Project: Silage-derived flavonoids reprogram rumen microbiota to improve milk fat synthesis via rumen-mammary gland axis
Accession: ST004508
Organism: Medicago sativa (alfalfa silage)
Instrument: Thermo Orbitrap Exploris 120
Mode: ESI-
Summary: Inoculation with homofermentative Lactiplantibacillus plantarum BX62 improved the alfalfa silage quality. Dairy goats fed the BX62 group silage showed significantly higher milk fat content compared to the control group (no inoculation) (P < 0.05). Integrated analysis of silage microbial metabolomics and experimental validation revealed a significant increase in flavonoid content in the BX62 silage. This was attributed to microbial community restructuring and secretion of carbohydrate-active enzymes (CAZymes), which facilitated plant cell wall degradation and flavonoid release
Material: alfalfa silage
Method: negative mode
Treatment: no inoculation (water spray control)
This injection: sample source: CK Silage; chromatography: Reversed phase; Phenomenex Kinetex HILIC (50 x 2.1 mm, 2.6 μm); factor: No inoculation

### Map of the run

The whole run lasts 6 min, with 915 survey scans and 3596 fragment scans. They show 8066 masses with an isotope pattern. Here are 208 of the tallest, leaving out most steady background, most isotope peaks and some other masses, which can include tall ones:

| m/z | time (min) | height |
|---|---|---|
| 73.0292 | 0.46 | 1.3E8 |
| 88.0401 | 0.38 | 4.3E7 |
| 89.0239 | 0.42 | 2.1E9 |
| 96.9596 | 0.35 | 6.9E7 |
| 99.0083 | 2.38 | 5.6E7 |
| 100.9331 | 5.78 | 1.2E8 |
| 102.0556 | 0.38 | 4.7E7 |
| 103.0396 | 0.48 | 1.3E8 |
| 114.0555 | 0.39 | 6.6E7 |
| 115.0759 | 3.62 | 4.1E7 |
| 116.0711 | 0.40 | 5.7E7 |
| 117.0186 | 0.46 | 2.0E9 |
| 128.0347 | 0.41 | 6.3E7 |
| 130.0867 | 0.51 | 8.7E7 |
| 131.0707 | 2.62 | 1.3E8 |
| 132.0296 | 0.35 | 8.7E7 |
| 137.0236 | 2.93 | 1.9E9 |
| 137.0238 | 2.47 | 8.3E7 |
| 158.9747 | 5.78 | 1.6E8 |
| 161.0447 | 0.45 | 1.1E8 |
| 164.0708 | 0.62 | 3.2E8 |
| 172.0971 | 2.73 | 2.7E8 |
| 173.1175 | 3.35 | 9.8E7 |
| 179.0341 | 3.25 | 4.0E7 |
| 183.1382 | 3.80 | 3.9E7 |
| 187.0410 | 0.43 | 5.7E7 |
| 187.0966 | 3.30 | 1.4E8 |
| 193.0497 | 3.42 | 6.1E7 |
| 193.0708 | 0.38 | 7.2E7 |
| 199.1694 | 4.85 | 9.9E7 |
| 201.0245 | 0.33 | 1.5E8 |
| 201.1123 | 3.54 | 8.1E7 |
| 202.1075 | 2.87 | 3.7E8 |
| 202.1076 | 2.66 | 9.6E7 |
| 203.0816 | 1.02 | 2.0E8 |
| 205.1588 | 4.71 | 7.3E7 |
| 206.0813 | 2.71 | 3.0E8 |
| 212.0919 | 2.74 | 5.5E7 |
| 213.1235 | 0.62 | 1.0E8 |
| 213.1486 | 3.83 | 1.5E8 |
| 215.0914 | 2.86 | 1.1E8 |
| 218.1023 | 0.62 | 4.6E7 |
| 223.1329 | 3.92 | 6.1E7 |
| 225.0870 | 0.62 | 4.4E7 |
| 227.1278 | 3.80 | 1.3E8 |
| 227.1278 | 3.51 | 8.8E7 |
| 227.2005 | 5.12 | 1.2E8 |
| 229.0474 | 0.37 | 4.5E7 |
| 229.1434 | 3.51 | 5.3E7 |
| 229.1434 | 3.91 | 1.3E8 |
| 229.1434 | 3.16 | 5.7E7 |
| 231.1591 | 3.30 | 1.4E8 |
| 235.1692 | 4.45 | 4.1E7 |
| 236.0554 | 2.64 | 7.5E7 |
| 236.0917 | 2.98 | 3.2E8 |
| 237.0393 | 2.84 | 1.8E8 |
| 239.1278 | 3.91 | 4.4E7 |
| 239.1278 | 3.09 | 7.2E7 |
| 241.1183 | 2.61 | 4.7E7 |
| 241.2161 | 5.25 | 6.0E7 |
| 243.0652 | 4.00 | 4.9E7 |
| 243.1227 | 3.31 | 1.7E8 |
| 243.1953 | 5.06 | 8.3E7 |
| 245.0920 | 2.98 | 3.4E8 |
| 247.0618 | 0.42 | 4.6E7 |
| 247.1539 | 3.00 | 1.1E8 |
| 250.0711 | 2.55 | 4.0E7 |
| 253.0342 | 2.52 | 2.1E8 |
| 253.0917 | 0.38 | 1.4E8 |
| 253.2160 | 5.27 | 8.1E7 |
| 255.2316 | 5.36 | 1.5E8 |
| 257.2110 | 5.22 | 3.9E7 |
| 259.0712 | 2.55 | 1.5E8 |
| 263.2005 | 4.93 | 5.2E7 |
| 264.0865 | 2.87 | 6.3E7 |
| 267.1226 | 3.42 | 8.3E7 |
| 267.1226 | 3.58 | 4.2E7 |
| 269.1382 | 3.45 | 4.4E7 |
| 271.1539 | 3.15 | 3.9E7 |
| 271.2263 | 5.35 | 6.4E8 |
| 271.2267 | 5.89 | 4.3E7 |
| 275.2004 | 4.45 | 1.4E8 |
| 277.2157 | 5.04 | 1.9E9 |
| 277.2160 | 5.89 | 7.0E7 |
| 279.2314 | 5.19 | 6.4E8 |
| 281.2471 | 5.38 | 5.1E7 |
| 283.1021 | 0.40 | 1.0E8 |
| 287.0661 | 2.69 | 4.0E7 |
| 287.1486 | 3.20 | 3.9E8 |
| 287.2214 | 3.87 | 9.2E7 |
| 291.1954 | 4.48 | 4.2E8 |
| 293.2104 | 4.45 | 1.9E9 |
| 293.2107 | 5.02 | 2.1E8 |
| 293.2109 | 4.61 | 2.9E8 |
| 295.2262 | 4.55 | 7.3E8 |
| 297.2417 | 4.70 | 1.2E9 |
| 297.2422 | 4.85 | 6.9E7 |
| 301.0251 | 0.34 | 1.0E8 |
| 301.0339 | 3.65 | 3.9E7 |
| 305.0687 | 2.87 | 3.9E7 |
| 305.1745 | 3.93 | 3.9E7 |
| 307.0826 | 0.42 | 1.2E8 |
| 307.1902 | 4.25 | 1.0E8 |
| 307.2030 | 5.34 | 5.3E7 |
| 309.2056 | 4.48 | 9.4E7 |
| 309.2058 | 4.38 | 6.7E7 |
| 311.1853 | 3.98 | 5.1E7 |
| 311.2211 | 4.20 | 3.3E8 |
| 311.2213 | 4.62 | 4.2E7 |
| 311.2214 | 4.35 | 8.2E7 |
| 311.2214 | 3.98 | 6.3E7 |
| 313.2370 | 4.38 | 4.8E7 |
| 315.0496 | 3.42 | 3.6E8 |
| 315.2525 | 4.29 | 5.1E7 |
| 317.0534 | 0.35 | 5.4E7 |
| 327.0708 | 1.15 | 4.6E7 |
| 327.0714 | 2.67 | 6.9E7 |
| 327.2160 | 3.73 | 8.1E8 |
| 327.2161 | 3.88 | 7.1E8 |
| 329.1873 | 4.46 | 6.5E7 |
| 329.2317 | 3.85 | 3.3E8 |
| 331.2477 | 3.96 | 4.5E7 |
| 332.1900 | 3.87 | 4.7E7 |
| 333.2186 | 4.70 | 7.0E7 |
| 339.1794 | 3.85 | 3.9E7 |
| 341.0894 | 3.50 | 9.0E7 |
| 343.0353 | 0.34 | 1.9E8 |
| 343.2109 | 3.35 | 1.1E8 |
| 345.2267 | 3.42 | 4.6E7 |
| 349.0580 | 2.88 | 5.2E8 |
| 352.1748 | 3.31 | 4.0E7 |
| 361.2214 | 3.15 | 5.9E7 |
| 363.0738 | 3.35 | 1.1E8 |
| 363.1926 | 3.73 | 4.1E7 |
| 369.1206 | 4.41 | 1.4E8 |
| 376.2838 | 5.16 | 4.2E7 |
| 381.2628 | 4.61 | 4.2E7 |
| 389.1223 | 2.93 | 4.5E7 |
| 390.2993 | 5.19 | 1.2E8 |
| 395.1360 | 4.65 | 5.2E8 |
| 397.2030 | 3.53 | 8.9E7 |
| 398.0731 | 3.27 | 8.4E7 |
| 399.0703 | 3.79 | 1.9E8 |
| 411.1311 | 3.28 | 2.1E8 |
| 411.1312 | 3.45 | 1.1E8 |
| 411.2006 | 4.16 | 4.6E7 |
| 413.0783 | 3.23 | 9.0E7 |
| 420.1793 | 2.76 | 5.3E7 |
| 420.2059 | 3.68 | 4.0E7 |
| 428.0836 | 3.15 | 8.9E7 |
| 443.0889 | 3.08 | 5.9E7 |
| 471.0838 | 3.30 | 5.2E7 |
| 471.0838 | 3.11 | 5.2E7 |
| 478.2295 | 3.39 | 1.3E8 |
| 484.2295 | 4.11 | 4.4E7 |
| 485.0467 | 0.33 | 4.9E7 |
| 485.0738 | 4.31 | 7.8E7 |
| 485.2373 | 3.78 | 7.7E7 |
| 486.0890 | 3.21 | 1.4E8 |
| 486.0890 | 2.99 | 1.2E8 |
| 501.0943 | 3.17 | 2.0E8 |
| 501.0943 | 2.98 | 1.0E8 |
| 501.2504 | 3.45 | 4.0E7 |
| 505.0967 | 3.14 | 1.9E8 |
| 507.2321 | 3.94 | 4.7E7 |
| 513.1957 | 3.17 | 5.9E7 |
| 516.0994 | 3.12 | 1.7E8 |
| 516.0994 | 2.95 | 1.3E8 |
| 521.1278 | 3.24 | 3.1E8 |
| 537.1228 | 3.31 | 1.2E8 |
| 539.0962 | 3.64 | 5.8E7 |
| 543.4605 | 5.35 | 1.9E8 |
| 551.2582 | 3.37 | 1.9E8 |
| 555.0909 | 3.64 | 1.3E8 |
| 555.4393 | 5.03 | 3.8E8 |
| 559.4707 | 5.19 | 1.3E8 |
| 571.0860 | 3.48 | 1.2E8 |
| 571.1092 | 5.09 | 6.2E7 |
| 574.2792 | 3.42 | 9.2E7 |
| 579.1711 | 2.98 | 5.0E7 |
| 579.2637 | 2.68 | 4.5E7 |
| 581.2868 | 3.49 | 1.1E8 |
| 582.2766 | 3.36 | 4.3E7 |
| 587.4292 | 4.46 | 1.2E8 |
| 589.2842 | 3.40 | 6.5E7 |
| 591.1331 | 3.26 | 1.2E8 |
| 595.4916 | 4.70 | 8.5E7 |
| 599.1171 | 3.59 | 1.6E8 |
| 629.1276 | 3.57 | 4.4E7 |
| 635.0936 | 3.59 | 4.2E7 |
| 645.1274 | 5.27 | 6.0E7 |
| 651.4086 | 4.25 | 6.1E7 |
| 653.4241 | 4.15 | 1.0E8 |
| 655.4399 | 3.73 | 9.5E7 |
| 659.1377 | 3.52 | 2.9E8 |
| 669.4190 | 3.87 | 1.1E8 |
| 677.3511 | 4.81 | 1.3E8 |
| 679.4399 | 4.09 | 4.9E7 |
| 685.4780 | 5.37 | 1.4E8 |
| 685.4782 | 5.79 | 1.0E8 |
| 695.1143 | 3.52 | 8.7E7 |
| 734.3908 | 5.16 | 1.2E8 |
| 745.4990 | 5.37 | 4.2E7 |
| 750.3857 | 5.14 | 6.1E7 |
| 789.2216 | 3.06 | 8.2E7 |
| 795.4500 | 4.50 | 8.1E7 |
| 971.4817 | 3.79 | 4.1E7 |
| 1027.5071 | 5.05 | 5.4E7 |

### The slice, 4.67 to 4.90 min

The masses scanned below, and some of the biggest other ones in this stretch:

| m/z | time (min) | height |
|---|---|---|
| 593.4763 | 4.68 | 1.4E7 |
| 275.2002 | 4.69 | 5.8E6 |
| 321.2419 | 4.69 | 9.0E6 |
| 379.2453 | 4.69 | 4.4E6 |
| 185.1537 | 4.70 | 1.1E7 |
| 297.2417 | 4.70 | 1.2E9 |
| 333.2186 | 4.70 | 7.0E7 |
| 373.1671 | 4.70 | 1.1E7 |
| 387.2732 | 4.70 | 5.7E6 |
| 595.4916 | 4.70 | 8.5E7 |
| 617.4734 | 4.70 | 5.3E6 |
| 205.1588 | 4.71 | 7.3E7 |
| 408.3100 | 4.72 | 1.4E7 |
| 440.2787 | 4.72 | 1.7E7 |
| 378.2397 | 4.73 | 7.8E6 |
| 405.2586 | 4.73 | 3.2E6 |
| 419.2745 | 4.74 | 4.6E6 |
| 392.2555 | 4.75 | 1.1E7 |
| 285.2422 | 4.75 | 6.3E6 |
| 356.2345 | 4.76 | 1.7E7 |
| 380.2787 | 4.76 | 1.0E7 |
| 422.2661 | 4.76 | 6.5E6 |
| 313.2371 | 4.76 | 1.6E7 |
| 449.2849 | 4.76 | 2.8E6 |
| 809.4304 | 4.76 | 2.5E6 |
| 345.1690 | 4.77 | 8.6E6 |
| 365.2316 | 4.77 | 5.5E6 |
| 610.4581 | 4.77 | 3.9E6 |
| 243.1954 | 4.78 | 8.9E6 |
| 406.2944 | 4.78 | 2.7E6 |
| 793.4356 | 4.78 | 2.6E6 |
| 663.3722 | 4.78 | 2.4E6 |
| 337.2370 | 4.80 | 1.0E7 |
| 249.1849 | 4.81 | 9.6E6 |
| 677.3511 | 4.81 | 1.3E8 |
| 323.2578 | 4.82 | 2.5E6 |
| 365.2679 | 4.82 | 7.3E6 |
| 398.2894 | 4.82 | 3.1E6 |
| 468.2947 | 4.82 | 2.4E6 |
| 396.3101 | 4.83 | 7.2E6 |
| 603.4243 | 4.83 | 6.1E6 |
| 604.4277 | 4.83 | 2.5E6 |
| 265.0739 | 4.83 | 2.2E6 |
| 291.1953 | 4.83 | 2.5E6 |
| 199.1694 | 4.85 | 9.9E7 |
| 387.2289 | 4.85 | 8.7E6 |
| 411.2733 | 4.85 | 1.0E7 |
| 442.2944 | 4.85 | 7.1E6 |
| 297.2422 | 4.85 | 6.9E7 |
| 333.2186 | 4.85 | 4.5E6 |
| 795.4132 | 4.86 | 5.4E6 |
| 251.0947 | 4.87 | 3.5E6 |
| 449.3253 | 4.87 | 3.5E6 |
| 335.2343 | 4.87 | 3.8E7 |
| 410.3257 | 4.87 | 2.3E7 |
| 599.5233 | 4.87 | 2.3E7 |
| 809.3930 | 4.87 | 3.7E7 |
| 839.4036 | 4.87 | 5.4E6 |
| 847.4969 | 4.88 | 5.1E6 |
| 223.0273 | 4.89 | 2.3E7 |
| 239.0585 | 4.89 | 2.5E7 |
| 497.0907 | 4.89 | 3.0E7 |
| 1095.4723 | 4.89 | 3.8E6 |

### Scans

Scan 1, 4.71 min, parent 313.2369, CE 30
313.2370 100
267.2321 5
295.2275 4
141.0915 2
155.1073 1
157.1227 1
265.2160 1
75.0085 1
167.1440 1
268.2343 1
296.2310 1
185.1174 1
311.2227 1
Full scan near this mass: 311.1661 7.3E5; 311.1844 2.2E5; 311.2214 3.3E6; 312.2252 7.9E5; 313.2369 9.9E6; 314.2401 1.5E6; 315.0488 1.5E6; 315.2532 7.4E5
Composition C18H33O4-; not identified further. Likely class: Fatty Acyls.
Annotated peaks:
313.2370 precursor
295.2275 C18H31O3- (loss of H2O)
267.2321 C17H31O2- (loss of CH2O2)
265.2160 C17H29O2- (loss of CH4O2)
185.1174 C10H17O3- (loss of C8H16O)
167.1440 C11H19O- (loss of C7H14O3)
157.1227 C9H17O2- (loss of C9H16O2)
155.1073 C9H15O2- (loss of C9H18O2)
141.0915 C8H13O2- (loss of C10H20O2)
75.0085 C2H3O3-

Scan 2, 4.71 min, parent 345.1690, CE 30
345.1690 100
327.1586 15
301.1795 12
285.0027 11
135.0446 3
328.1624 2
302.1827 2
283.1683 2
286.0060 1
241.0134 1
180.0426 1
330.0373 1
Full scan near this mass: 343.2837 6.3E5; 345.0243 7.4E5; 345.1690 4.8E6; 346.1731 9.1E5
Ion C20H25O5-, likely [M-H]- of C20H26O5; structure open.
Annotated peaks:
345.1690 precursor
327.1586 C20H23O4- (loss of H2O)
301.1795 C19H25O3- (loss of CO2)
283.1683 C19H23O2- (loss of CH2O3)
135.0446 C8H7O2-

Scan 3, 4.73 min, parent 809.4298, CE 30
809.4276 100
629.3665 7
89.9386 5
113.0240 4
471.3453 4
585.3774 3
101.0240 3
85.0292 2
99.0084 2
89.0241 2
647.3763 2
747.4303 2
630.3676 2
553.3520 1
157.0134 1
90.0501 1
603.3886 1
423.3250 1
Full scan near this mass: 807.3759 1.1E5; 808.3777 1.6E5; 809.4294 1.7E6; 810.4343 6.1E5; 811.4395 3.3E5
Composition C42H65O15-; not identified further.
Annotated peaks:
809.4276 precursor
747.4303 C41H63O12- (loss of CH2O3)
647.3763 C36H55O10- (loss of C6H10O5)
629.3665 C36H53O9- (loss of C6H12O6)
603.3886 C35H55O8-
585.3774 C35H53O7-
553.3520 C34H49O6-
471.3453 C30H47O4-
423.3250 C29H43O2-
157.0134 C6H5O5-
113.0240 C5H5O3-
101.0240 C4H5O3-
99.0084 C4H3O3-
89.0241 C3H5O3-
85.0292 C4H5O2-

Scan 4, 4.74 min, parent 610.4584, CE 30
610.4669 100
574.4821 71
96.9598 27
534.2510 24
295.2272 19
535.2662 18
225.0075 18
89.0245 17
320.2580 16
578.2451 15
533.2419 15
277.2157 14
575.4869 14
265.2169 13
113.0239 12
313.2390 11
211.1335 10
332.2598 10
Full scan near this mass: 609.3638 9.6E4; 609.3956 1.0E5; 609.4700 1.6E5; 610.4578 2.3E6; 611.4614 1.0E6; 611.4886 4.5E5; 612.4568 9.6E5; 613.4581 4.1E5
Precursor loses HCl to 574.4821. Fragments with one fitting formula: 113.0239 C5H5O3-, 89.0245 C3H5O3-. No formula scored well. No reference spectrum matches.

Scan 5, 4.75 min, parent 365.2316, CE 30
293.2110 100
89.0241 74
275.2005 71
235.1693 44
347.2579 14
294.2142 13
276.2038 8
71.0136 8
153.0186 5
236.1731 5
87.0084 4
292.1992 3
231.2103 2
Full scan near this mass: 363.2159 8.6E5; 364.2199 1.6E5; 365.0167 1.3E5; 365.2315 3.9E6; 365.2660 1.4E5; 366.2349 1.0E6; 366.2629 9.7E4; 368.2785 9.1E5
Composition C21H33O5-; not identified further. Likely class: Fatty Acyls.
Annotated peaks:
293.2110 C18H29O3- (loss of C3H4O2)
275.2005 C18H27O2- (loss of C3H6O3)
235.1693 C15H23O2- (loss of C6H10O3)
153.0186 C7H5O4-
89.0241 C3H5O3-
87.0084 C3H3O3-
71.0136 C3H3O2-

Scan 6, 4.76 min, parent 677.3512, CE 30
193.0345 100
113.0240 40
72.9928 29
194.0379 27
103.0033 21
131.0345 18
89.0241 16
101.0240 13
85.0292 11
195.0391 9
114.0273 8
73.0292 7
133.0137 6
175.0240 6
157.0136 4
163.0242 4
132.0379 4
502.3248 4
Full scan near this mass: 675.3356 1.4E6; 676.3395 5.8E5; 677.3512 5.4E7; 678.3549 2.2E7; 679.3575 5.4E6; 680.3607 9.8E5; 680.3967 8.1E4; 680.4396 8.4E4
Level 3: C36H54O12 | [M-H]- | Medicagenic acid 3-O-b-D-glucuronide or isomer | CC1(C)CCC2(C(=O)O)CCC3(C)C(=CCC4C5(C)CC(O)C(OC6OC(C(=O)O)C(O)C(O)C6O)C(C)(C(=O)O)C5CCC43C)C2C1. Class: Steroids and steroid derivatives.
Annotated peaks:
193.0345 C6H9O7-
175.0240 C6H7O6-
157.0136 C6H5O5-
133.0137 C4H5O5-
131.0345 C5H7O4-
113.0240 C5H5O3-
101.0240 C4H5O3-
89.0241 C3H5O3-
72.9928 C2HO3-

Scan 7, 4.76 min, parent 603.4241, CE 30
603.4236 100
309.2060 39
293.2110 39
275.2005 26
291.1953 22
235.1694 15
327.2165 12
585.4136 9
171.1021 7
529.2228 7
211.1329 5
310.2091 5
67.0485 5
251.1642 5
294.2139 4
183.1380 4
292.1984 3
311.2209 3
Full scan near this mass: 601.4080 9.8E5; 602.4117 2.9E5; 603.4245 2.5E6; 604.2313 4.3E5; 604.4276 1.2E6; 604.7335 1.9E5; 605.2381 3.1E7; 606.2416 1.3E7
Composition C36H59O7-; not identified further.
Annotated peaks:
603.4236 precursor
585.4136 C36H57O6- (loss of H2O)
327.2165 C18H31O5-
311.2209 C18H31O4-
309.2060 C18H29O4-
293.2110 C18H29O3-
291.1953 C18H27O3-
275.2005 C18H27O2-
251.1642 C15H23O3-
235.1694 C15H23O2-
211.1329 C12H19O3-
183.1380 C11H19O2-
171.1021 C9H15O3-

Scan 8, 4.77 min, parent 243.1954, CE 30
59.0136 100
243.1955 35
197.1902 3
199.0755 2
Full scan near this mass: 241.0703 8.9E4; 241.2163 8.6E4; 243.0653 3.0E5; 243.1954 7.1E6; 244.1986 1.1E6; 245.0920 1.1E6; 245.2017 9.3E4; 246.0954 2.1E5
Composition C14H27O3-; not identified further. Likely class: Fatty Acyls.
Annotated peaks:
243.1955 precursor
59.0136 C2H3O2- (loss of C12H24O)

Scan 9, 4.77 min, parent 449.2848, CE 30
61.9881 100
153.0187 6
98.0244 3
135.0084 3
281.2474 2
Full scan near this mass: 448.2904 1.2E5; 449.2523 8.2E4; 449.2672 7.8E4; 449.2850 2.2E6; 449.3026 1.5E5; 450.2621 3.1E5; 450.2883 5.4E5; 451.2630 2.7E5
Formula only (level 4): ion C21H41N2O8-; adduct uncertain.
Annotated peaks:
153.0187 C7H5O4-

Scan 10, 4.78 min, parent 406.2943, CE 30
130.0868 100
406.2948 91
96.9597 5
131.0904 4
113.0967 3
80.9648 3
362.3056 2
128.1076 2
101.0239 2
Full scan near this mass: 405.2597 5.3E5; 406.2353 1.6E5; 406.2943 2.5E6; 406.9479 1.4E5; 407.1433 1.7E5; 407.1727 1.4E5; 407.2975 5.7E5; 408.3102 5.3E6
Ion C24H40NO4-, likely [M-H]- of C24H41NO4; structure open. Likely class: Carboxylic acids and derivatives.
Annotated peaks:
406.2948 precursor
130.0868 C6H12NO2-

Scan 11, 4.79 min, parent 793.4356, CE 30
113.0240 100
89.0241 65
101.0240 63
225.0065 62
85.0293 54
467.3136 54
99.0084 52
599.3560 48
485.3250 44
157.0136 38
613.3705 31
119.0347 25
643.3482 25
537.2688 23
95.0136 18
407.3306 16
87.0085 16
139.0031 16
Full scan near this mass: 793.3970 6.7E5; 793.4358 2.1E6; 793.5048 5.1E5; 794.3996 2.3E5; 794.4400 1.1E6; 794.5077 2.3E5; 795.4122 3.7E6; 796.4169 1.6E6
[M-H]- of C42H66O14; probably CC1(C)CCC2(C(=O)O)CCC3(C)C(=CCC4C5(C)CCC(OC6OC(C(=O)O)C(O)C(OC7OC(CO)C(O)C(O)C7O)C6O)C(C)(C)C5CCC43C)C2C1 or a near isomer.
Annotated peaks:
613.3705 C36H53O8- (loss of C6H12O6)
599.3560 C35H51O8- (loss of C7H14O6)
537.2688 C28H41O10-
485.3250 C30H45O5-
467.3136 C30H43O4-
407.3306 C29H43O-
157.0136 C6H5O5-
119.0347 C4H7O4-
113.0240 C5H5O3-
101.0240 C4H5O3-
99.0084 C4H3O3-
95.0136 C5H3O2-
89.0241 C3H5O3-
87.0085 C3H3O3-
85.0293 C4H5O2-

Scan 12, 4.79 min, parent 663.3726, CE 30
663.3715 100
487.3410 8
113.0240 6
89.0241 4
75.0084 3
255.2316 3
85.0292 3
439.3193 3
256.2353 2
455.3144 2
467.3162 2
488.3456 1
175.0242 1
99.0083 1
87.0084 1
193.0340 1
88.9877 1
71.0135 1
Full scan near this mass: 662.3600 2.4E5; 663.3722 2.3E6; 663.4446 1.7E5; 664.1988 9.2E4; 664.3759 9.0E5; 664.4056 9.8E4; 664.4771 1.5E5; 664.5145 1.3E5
Ion C36H55O11-, likely [M-H]- of C36H56O11; structure open.
Annotated peaks:
663.3715 precursor
487.3410 C30H47O5- (loss of C6H8O6)
455.3144 C29H43O4-
439.3193 C29H43O3-
255.2316 C16H31O2-
193.0340 C6H9O7-
175.0242 C6H7O6-
113.0240 C5H5O3-
99.0083 C4H3O3-
89.0241 C3H5O3-
88.9877 C2HO4-
87.0084 C3H3O3-
85.0292 C4H5O2-
75.0084 C2H3O3-
71.0135 C3H3O2-

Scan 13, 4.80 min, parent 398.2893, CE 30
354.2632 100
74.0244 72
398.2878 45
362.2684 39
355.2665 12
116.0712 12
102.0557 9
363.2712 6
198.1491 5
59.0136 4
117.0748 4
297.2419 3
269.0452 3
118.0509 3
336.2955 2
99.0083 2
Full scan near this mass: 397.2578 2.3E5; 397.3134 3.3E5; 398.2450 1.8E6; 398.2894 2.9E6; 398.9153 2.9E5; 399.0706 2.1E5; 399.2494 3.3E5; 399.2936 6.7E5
Ion C22H40NO5-, likely [M-H]- of C22H41NO5; structure open. Likely class: Carboxylic acids and derivatives.
Annotated peaks:
398.2878 precursor
362.2684 C22H36NO3- (loss of 2 H2O)
354.2632 C20H36NO4- (loss of C2H4O)
198.1491 C11H20NO2-
116.0712 C5H10NO2-
102.0557 C4H8NO2-
74.0244 C2H4NO2-
59.0136 C2H3O2-

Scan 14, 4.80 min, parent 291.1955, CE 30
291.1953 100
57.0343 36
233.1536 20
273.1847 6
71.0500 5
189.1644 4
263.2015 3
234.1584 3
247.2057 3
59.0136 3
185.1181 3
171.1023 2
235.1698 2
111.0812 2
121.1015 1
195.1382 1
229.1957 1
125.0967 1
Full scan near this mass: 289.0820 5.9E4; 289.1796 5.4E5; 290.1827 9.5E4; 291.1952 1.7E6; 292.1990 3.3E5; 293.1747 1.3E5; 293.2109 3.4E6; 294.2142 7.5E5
Elutes with scan 7, whose fragments include this mass, so it may be a piece broken off in the ion source. Without that clue: Composition C18H27O3-; not identified further. Likely class: Fatty Acyls.
Annotated peaks:
291.1953 precursor
273.1847 C18H25O2- (loss of H2O)
263.2015 C17H27O2- (loss of CO)
247.2057 C17H27O- (loss of CO2)
235.1698 C15H23O2- (loss of C3H4O)
233.1536 C15H21O2- (loss of C3H6O)
195.1382 C12H19O2- (loss of C6H8O)
189.1644 C14H21- (loss of C4H6O3)
185.1181 C10H17O3- (loss of C8H10)
171.1023 C9H15O3- (loss of C9H12)
121.1015 C9H13- (loss of C9H14O3)
111.0812 C7H11O- (loss of C11H16O2)
71.0500 C4H7O-
59.0136 C2H3O2-
57.0343 C3H5O-

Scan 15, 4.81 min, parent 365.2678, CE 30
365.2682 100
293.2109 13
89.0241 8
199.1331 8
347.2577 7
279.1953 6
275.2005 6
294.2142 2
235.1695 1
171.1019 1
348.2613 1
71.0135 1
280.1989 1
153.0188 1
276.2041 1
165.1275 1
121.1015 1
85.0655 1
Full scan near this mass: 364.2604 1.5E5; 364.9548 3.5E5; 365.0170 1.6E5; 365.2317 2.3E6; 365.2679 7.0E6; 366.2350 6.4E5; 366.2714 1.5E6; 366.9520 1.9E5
Ion C22H37O4-, likely [M-H]- of C22H38O4; structure open.
Annotated peaks:
365.2682 precursor
347.2577 C22H35O3- (loss of H2O)
293.2109 C18H29O3- (loss of C4H8O)
279.1953 C17H27O3- (loss of C5H10O)
275.2005 C18H27O2- (loss of C4H10O2)
235.1695 C15H23O2- (loss of C7H14O2)
199.1331 C11H19O3- (loss of C11H18O)
171.1019 C9H15O3- (loss of C13H22O)
165.1275 C11H17O-
153.0188 C7H5O4-
121.1015 C9H13-
89.0241 C3H5O3-
85.0655 C5H9O-
71.0135 C3H3O2-

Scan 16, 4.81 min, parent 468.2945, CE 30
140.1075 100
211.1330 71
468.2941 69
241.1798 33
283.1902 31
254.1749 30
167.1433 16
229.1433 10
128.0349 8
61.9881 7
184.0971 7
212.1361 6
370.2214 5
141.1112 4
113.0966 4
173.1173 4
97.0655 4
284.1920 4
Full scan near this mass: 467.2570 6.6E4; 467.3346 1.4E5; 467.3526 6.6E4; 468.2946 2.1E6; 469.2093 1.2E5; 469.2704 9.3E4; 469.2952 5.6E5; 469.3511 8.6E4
Tentative composition C25H42NO7-.
Annotated peaks:
468.2941 precursor
370.2214 C19H32NO6- (loss of C6H10O)
283.1902 C16H27O4- (loss of C9H15NO3)
254.1749 C14H24NO3-
241.1798 C14H25O3-
229.1433 C12H21O4-
211.1330 C12H19O3-
184.0971 C9H14NO3-
167.1433 C11H19O-
140.1075 C8H14NO-
128.0349 C5H6NO3-

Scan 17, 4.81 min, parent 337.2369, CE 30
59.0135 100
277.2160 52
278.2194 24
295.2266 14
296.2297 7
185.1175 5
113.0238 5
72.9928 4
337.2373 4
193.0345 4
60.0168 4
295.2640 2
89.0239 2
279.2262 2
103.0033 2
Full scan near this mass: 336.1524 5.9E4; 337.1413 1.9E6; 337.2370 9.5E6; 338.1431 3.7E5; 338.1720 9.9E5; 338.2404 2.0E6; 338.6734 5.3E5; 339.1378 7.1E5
Composition C20H33O4-; not identified further.
Annotated peaks:
337.2373 precursor
295.2266 C18H31O3- (loss of C2H2O)
277.2160 C18H29O2- (loss of C2H4O2)
185.1175 C10H17O3- (loss of C10H16O)
113.0238 C5H5O3-
59.0135 C2H3O2-

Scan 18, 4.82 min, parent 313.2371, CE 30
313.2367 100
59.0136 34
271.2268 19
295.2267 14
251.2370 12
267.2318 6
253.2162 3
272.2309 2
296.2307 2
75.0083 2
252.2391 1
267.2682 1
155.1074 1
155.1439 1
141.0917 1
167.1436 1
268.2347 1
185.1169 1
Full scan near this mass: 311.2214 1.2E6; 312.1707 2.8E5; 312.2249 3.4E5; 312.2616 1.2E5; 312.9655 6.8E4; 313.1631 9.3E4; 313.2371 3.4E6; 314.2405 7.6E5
Composition C18H33O4-; not identified further.
Annotated peaks:
313.2367 precursor
295.2267 C18H31O3- (loss of H2O)
271.2268 C16H31O3- (loss of C2H2O)
267.2318 C17H31O2- (loss of CH2O2)
253.2162 C16H29O2- (loss of C2H4O2)
251.2370 C17H31O- (loss of CH2O3)
75.0083 C2H3O3-
59.0136 C2H3O2-

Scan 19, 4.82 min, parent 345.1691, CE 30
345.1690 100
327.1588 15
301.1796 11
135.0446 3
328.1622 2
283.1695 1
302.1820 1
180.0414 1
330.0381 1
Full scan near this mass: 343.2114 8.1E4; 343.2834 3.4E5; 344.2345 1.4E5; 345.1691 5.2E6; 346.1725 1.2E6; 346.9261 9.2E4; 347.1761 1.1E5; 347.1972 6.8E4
Ion C20H25O5-, likely [M-H]- of C20H26O5; structure open.
Annotated peaks:
345.1690 precursor
327.1588 C20H23O4- (loss of H2O)
301.1796 C19H25O3- (loss of CO2)
283.1695 C19H23O2- (loss of CH2O3)
135.0446 C8H7O2-

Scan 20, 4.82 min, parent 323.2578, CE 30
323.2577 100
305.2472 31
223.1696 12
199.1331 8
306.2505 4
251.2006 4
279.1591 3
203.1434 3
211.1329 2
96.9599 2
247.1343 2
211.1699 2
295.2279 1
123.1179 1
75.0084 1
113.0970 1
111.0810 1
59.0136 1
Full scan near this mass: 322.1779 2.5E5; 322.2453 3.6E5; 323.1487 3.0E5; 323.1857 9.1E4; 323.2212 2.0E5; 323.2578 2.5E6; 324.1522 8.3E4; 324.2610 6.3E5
Tentatively the lipid FA 20:2;O (C20H36O3, [M-H]-).
Annotated peaks:
323.2577 precursor
305.2472 C20H33O2- (loss of H2O)
251.2006 C16H27O2- (loss of C4H8O)
223.1696 C14H23O2- (loss of C6H12O)
211.1699 C13H23O2- (loss of C7H12O)
211.1329 C12H19O3- (loss of C8H16)
199.1331 C11H19O3- (loss of C9H16)

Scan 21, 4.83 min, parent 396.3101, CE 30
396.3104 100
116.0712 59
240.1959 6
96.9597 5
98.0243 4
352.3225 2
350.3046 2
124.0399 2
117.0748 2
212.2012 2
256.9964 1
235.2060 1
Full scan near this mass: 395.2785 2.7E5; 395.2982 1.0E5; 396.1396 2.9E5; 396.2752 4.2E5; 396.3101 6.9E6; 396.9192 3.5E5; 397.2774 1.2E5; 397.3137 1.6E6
Ion C23H42NO4-, likely [M-H]- of C23H43NO4; structure open. Likely class: Carboxylic acids and derivatives.
Annotated peaks:
396.3104 precursor
240.1959 C14H26NO2- (loss of C9H16O2)
116.0712 C5H10NO2-
98.0243 C4H4NO2-

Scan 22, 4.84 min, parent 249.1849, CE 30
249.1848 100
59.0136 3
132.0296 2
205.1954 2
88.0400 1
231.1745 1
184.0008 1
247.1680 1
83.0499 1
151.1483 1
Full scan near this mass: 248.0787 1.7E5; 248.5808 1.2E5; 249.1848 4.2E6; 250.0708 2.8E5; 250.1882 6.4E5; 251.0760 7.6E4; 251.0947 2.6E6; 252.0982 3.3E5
Ion C16H25O2-, likely [M-H]- of C16H26O2; structure open. Likely class: Fatty Acyls.
Annotated peaks:
249.1848 precursor
231.1745 C16H23O- (loss of H2O)
205.1954 C15H25- (loss of CO2)
151.1483 C11H19- (loss of C5H6O2)
83.0499 C5H7O- (loss of C11H18O)
59.0136 C2H3O2- (loss of C14H22)

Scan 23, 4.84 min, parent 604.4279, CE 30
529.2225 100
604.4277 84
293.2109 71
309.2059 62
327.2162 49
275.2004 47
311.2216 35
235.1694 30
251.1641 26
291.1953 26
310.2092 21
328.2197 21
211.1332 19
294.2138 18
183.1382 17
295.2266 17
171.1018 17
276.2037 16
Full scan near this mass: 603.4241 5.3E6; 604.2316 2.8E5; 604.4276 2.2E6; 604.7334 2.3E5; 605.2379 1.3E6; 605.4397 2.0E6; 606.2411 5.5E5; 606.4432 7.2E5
Ion C36H59O7-, likely [M-H]- of C36H60O7; structure open. The selected precursor is its M+1 isotope peak.

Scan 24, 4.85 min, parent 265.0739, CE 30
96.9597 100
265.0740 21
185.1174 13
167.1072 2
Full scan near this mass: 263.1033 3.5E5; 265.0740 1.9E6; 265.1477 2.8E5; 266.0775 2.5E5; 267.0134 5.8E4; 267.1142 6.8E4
Ion C10H17O6S-, likely [M-H]- of C10H18O6S; structure open.
Annotated peaks:
265.0740 precursor
185.1174 C10H17O3- (loss of SO3)
96.9597 HO4S- (loss of C10H16O2)

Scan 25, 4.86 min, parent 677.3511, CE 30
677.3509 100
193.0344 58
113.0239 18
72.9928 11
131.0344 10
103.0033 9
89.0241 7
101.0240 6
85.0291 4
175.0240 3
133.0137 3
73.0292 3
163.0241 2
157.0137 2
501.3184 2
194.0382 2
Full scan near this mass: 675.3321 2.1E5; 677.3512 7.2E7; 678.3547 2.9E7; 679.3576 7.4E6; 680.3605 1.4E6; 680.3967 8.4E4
C36H54O12, [M-H]-: Medicagenic acid 3-O-b-D-glucuronide or an isomer (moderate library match). CC1(C)CCC2(C(=O)O)CCC3(C)C(=CCC4C5(C)CC(O)C(OC6OC(C(=O)O)C(O)C(O)C6O)C(C)(C(=O)O)C5CCC43C)C2C1. (Lipids and lipid-like molecules > Steroids and steroid derivatives).
Annotated peaks:
677.3509 precursor
193.0344 C6H9O7-
175.0240 C6H7O6-
157.0137 C6H5O5-
133.0137 C4H5O5-
131.0344 C5H7O4-
113.0239 C5H5O3-
101.0240 C4H5O3-
89.0241 C3H5O3-
72.9928 C2HO3-

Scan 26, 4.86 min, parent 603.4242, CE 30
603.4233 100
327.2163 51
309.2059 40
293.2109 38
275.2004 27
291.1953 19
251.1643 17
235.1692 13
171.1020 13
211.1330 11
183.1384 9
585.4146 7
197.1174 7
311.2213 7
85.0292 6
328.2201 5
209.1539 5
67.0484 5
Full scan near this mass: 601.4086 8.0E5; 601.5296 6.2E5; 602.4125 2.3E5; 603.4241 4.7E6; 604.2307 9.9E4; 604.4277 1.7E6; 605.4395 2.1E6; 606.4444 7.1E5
Composition C36H59O7-; not identified further.
Annotated peaks:
603.4233 precursor
585.4146 C36H57O6- (loss of H2O)
327.2163 C18H31O5-
311.2213 C18H31O4-
309.2059 C18H29O4-
293.2109 C18H29O3-
291.1953 C18H27O3-
275.2004 C18H27O2-
251.1643 C15H23O3-
235.1692 C15H23O2-
211.1330 C12H19O3-
209.1539 C13H21O2-
197.1174 C11H17O3-
183.1384 C11H19O2-
171.1020 C9H15O3-
85.0292 C4H5O2-

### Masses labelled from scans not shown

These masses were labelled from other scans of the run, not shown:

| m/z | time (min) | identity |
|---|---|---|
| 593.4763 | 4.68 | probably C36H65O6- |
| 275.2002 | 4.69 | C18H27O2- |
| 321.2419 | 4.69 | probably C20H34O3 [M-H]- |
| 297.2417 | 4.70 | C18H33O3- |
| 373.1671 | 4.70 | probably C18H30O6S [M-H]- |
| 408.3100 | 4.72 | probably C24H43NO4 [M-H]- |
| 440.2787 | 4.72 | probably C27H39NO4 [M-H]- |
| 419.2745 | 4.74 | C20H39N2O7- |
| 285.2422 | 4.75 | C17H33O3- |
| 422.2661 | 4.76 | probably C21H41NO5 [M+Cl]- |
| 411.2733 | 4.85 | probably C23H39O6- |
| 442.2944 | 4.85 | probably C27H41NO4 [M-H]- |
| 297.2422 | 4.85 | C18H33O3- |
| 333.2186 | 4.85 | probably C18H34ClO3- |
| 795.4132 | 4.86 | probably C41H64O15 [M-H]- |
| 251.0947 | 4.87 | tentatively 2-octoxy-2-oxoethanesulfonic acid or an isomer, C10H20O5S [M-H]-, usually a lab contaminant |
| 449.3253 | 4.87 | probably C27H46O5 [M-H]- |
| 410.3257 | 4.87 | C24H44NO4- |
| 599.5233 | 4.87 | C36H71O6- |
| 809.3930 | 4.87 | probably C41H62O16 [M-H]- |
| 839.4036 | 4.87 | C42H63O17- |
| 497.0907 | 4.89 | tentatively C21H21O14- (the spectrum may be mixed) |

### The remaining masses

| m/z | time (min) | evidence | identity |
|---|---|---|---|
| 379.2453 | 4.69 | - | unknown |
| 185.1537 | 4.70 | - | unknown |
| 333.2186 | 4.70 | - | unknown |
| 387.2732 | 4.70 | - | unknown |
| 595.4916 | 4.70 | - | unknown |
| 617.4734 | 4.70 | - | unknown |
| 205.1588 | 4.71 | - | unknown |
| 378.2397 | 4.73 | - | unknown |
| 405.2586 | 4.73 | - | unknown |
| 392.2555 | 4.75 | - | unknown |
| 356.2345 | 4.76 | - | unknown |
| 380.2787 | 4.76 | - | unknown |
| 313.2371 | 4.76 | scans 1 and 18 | C18H33O4- |
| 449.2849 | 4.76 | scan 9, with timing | probably [M+NO3]- of the molecule that gives 422.2661 (C21H41NO5) |
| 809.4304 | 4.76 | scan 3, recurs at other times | C42H65O15- (perhaps background, or a peak's tail) |
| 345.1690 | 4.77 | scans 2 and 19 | probably C20H26O5 [M-H]- |
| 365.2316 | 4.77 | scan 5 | C21H33O5- |
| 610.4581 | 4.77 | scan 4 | unknown |
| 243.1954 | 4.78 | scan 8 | C14H27O3- |
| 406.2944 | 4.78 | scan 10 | probably C24H41NO4 [M-H]- |
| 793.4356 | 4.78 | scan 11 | likely CC1(C)CCC2(C(=O)O)CCC3(C)C(=CCC4C5(C)CCC(OC6OC(C(=O)O)C(O)C(OC7OC(CO)C(O)C(O)C7O)C6O)C(C)(C)C5CCC43C)C2C1 or an isomer, C42H66O14 [M-H]- |
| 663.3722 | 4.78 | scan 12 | probably C36H56O11 [M-H]- |
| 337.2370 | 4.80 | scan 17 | C20H33O4- |
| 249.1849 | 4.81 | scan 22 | probably C16H26O2 [M-H]- |
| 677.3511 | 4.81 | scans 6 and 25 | tentatively Medicagenic acid 3-O-b-D-glucuronide or an isomer, C36H54O12 [M-H]- |
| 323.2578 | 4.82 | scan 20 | tentatively FA 20:2;O, C20H36O3 [M-H]- |
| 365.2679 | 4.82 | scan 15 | probably C22H38O4 [M-H]- |
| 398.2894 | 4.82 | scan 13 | probably C22H41NO5 [M-H]- |
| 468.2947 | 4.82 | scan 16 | tentatively C25H42NO7- |
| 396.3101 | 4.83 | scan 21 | probably C23H43NO4 [M-H]- |
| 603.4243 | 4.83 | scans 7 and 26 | C36H59O7- |
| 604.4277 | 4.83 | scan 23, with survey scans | probably an isotope peak of 603.4243 |
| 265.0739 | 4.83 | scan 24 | probably C10H18O6S [M-H]- |
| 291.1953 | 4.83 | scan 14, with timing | C18H27O3-, probably an in-source fragment of the molecule that gives 603.4243 (C36H59O7-) |
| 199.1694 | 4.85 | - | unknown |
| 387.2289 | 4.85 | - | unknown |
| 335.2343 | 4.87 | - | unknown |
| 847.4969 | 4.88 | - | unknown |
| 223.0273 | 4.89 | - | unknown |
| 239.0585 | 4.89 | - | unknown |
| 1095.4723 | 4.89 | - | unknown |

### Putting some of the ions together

- At 4.76 min, 2 masses probably come from one molecule, C21H41NO5: 422.2661 [M+Cl]- and 449.2849 [M+NO3]-.